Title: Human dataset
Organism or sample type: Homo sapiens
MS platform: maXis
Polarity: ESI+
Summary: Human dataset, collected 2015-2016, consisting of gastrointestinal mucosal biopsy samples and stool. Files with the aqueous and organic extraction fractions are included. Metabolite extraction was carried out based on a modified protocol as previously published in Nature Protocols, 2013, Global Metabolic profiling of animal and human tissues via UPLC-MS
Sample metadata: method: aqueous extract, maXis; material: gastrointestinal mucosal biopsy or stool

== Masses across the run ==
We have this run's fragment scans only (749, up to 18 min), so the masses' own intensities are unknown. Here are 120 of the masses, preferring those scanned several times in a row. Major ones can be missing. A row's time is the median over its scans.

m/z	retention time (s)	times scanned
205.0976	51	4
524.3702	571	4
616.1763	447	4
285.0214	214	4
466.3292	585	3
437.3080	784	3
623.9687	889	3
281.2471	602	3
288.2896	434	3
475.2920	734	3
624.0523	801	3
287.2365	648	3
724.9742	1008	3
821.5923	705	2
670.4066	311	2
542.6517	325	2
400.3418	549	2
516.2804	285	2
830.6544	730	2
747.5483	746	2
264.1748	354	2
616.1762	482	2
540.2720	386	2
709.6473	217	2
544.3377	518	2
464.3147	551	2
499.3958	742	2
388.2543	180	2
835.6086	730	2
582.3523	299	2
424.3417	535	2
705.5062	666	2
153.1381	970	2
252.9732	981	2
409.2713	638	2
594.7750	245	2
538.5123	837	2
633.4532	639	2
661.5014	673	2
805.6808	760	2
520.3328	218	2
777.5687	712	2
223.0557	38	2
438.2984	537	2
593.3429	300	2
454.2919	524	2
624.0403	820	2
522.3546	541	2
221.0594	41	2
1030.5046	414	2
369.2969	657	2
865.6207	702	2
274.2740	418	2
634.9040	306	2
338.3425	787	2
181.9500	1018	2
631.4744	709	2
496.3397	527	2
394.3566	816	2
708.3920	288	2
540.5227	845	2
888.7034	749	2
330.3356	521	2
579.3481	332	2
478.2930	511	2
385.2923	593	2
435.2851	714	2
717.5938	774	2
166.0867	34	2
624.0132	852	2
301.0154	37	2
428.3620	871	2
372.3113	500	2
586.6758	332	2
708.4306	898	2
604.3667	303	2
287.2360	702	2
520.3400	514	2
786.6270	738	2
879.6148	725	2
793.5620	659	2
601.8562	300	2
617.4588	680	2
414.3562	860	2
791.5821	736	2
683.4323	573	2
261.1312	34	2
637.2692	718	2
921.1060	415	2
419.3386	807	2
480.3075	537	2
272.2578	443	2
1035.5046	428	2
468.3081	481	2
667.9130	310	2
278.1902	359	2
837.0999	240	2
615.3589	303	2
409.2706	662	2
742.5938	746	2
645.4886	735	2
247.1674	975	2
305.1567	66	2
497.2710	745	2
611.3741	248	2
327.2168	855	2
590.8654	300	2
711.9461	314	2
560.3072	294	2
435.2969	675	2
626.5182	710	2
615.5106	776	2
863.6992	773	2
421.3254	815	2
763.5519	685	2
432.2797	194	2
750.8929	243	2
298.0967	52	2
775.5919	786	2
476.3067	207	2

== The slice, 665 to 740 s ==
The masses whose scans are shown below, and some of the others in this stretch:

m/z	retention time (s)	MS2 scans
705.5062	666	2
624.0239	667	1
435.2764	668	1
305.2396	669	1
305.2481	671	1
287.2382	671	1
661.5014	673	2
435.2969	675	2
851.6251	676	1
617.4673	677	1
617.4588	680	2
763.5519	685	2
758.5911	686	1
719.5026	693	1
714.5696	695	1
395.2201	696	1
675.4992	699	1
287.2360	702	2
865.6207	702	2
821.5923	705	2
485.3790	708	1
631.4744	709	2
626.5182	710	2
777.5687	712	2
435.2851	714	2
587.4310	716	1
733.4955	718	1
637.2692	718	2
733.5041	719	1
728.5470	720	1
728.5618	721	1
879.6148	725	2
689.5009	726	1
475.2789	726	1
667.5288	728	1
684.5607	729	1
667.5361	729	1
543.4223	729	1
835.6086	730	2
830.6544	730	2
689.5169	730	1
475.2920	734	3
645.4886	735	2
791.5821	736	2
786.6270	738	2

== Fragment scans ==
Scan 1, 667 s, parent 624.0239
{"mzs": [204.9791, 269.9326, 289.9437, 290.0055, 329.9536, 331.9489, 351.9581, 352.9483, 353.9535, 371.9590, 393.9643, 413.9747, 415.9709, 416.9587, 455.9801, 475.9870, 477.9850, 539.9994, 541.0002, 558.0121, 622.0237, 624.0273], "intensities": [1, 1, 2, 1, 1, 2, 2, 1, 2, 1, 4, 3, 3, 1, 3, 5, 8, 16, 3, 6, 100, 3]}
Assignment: Likely inorganic or metal-containing ion. This scan alone may not settle the call. Confidence 0.77.

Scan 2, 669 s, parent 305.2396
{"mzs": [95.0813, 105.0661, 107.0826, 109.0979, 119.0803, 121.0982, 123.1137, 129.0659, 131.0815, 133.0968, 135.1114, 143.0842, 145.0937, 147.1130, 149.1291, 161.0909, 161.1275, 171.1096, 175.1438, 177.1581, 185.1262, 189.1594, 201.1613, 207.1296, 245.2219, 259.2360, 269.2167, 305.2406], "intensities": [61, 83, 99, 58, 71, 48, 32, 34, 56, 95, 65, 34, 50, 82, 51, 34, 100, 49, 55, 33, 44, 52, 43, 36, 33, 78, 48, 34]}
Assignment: Neutral losses: 2 H2O to 269.2167. By mass alone: 135.1114 C5H15N2O2+.

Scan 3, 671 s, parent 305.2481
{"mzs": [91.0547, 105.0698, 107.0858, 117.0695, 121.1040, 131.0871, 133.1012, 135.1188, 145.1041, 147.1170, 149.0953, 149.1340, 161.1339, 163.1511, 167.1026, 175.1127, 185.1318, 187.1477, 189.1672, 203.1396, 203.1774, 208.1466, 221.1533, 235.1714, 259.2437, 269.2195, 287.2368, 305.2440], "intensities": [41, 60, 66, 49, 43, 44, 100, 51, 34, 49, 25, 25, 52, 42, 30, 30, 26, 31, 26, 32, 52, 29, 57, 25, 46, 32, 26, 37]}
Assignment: Ion formula C20H33O2+; adduct and structure open.

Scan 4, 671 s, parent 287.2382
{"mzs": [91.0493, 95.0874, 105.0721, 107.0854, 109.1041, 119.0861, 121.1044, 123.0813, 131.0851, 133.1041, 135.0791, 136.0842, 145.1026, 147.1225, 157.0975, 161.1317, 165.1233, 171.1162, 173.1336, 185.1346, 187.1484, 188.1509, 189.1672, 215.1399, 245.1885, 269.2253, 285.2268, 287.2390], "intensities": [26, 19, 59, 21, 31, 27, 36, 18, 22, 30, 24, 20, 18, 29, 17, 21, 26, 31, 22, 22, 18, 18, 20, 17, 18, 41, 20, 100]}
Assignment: By mass alone: 171.1162 C13H15+, 131.0851 C10H11+, 123.0813 C8H11O+, 119.0861 C9H11+, 107.0854 C8H11+.

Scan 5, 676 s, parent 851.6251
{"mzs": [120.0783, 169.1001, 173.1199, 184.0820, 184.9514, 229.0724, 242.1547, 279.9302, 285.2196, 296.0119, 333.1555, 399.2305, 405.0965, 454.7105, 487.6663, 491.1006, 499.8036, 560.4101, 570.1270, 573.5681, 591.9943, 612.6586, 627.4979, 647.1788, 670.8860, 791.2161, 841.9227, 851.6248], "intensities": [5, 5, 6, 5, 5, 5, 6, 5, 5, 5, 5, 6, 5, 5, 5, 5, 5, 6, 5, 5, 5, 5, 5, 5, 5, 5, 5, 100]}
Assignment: Ion formula probably C48H88N2O8P+. This ion alone may not settle the call.

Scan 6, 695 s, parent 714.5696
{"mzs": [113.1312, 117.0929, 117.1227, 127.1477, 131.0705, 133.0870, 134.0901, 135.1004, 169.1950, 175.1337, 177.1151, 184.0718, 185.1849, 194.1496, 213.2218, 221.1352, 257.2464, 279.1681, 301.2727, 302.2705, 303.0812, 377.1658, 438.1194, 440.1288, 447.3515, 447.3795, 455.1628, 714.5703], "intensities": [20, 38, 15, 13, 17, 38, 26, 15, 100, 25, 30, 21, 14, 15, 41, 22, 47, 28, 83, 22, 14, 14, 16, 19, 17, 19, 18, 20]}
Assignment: By mass alone: 169.1950 C12H25+, 135.1004 C6H15O3+, 127.1477 C9H19+, 113.1312 C8H17+.

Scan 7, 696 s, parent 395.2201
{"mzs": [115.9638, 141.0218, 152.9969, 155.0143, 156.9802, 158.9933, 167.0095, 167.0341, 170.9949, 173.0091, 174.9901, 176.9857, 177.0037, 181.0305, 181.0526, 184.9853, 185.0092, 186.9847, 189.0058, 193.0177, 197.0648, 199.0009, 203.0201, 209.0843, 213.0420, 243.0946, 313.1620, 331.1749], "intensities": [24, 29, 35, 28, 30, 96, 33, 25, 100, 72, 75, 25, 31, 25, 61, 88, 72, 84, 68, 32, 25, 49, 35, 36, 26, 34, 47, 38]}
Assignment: Likely metal adduct ion. This scan alone may not settle the call. Confidence 0.63.

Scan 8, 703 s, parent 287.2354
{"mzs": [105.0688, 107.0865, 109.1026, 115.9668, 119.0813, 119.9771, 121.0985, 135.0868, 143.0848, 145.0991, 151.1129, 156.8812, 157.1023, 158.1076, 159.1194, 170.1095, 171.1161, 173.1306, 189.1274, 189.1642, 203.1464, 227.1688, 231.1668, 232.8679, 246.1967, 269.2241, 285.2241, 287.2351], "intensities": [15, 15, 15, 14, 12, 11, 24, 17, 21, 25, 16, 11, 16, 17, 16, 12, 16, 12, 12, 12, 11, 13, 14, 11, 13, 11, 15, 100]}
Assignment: Ion formula C20H31O+; adduct and structure open.

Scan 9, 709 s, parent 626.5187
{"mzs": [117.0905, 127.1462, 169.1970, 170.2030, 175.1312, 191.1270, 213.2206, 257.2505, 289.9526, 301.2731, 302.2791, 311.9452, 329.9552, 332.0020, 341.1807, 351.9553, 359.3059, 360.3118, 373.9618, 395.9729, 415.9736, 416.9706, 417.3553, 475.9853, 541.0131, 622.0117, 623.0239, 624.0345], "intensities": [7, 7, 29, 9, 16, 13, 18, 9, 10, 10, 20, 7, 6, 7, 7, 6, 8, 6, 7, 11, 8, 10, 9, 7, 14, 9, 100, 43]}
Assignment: No annotation.

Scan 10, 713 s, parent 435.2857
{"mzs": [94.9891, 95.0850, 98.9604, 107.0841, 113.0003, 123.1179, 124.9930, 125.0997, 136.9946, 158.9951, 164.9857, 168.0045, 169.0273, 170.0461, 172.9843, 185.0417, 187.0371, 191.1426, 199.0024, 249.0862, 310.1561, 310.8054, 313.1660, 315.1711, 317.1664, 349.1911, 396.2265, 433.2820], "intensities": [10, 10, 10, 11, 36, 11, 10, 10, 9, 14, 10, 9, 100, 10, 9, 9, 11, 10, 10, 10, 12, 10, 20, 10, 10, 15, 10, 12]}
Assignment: Ion formula probably C22H44O6P+. This scan alone may not settle the call.

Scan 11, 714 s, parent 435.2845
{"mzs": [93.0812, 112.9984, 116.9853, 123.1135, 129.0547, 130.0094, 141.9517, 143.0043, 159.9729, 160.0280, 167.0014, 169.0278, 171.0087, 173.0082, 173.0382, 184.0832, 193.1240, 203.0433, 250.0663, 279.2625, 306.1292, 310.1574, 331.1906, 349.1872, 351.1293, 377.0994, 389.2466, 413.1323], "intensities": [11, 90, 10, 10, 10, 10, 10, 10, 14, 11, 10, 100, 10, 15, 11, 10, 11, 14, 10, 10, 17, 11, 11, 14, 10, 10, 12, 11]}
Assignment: Ion formula probably C22H44O6P+. This scan alone may not settle the call.

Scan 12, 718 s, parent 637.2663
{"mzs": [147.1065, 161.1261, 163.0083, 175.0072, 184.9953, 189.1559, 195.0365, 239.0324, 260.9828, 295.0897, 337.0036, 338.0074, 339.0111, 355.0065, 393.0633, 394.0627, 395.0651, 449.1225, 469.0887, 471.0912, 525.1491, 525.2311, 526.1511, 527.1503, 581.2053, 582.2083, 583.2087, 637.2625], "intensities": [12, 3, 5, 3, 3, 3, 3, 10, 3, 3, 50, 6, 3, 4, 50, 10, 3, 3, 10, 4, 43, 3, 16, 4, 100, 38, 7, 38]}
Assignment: Neutral losses: C4H8 to 581.2053. Ranked ion formulas (unconfirmed): C31H40F3N4O5S+ 0.10.

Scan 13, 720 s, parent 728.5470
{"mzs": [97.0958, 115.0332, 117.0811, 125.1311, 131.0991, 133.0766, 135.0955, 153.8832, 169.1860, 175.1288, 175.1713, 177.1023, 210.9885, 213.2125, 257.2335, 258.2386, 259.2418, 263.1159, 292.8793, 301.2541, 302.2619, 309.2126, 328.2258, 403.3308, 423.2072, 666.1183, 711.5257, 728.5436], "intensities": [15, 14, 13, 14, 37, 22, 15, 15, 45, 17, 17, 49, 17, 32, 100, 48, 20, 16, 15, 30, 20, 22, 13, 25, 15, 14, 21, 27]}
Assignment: By mass alone: 125.1311 C9H17+.

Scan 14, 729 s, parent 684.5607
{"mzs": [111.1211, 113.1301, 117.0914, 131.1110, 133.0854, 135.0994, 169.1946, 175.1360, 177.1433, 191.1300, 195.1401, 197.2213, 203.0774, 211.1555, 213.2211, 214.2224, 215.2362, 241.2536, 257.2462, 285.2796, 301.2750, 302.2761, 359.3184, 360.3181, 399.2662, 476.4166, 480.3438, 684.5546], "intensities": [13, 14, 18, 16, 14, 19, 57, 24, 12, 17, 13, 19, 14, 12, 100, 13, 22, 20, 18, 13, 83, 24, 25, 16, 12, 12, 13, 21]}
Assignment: By mass alone: 169.1946 C12H25+.

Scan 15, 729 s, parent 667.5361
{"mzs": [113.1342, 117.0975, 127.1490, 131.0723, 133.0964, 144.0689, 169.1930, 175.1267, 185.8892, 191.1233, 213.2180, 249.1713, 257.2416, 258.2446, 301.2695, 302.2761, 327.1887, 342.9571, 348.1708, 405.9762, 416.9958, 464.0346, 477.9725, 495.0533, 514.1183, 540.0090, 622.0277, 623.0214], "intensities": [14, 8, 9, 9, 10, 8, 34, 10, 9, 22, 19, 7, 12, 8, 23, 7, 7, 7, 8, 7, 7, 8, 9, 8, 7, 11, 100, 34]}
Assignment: By mass alone: 127.1490 C9H19+.

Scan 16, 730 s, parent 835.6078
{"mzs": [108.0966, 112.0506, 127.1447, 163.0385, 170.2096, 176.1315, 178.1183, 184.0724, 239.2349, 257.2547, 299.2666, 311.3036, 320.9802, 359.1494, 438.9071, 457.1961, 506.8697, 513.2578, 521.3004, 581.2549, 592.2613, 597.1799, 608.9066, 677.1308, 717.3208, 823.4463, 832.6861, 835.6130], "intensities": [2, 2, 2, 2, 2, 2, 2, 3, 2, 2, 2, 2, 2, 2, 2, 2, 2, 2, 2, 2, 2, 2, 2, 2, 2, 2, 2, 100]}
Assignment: Ion formula probably C44H88N2O10P+. This ion alone may not settle the call.

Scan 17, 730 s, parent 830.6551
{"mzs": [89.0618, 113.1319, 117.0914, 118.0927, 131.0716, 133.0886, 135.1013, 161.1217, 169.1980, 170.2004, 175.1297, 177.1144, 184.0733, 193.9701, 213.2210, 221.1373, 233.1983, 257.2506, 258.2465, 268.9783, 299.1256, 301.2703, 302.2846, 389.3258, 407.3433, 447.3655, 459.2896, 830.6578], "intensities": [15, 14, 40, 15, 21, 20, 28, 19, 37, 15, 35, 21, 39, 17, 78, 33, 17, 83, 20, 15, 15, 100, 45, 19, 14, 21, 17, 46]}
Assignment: By mass alone: 135.1013 C6H15O3+, 117.0914 C6H13O2+, 113.1319 C8H17+.

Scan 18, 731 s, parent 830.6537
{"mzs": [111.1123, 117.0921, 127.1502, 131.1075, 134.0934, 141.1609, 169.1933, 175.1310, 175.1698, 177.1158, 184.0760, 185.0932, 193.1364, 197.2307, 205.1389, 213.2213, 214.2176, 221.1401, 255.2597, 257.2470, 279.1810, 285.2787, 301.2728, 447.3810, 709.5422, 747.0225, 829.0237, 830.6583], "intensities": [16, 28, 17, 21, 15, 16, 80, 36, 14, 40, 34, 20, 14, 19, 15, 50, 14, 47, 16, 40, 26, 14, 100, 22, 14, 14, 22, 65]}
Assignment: By mass alone: 169.1933 C12H25+, 131.1075 C7H15O2+.

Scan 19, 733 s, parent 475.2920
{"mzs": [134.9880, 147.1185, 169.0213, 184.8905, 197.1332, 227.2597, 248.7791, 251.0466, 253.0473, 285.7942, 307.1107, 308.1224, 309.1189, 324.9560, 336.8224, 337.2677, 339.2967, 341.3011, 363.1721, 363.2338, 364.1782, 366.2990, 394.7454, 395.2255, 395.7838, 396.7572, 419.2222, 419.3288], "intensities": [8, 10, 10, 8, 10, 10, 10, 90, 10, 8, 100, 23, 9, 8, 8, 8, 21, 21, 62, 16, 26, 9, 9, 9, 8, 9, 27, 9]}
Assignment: Ion formula probably C28H44O4P+. This scan alone may not settle the call. Confidence 0.56.
Assigned peaks: 197.1332 C15H17+; 307.1107 C16H20O4P+ (loss of C12H24); 363.1721 C20H28O4P+ (loss of C8H16)
Structure candidates for C28H43O4P [M+H]+, most likely first: CC(C)(C)CC(C)(C)c1ccc(OP(=O)(O)Oc2ccc(C(C)(C)CC(C)(C)C)cc2)cc1, p=16%; bis(2,4-ditert-butylphenyl) hydrogen phosphate, CC(C)(C)c1ccc(OP(=O)(O)Oc2ccc(C(C)(C)C)cc2C(C)(C)C)c(C(C)(C)C)c1, p=5%; bis(4-tert-butylphenyl) 2-ethylhexyl phosphate, CCCCC(CC)COP(=O)(Oc1ccc(C(C)(C)C)cc1)Oc1ccc(C(C)(C)C)cc1, p=4%; bis(4-octylphenyl) hydrogen phosphate, CCCCCCCCc1ccc(OP(=O)(O)Oc2ccc(CCCCCCCC)cc2)cc1, p=3%; something else, p=72%

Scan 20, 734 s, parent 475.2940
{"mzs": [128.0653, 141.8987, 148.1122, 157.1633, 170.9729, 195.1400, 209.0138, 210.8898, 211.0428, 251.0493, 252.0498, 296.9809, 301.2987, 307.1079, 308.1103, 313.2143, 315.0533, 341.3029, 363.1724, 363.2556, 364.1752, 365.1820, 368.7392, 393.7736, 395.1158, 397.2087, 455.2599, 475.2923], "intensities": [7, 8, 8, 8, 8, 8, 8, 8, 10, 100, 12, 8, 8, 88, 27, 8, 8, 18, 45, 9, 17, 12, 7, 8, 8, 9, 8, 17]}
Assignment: Ion formula probably C28H44O4P+. This scan alone may not settle the call.

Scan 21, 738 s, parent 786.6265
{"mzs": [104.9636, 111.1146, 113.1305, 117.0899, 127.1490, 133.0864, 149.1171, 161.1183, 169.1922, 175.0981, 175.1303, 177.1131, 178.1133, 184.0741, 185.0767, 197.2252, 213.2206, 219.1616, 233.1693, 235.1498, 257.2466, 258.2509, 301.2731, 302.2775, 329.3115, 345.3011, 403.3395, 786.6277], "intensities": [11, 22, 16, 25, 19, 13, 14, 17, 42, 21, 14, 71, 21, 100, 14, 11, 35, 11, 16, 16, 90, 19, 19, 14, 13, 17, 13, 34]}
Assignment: By mass alone: 149.1171 C7H17O3+, 127.1490 C9H19+.

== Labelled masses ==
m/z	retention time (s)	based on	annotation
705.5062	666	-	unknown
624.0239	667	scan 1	probably an inorganic or metal-containing ion
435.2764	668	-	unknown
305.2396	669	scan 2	unknown
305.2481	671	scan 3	probably C20H33O2+
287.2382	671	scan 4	unknown
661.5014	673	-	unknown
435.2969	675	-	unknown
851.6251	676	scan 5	tentatively C48H88N2O8P+
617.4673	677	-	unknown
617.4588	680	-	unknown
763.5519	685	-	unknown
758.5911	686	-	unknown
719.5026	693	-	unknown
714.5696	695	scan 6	unknown
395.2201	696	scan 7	probably a metal adduct ion
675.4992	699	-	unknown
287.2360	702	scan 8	probably C20H31O+
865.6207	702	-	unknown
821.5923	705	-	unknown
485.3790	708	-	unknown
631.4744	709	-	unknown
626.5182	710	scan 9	unknown
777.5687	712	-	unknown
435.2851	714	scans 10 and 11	tentatively C22H44O6P+
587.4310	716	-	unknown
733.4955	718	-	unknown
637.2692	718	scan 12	unknown
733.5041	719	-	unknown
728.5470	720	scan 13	unknown
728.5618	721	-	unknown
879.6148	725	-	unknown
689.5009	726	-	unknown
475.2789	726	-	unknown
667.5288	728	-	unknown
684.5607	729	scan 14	unknown
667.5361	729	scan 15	unknown
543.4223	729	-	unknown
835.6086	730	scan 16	tentatively C44H88N2O10P+
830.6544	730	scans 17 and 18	unknown
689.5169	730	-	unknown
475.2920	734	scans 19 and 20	tentatively C28H44O4P+
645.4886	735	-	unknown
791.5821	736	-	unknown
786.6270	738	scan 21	unknown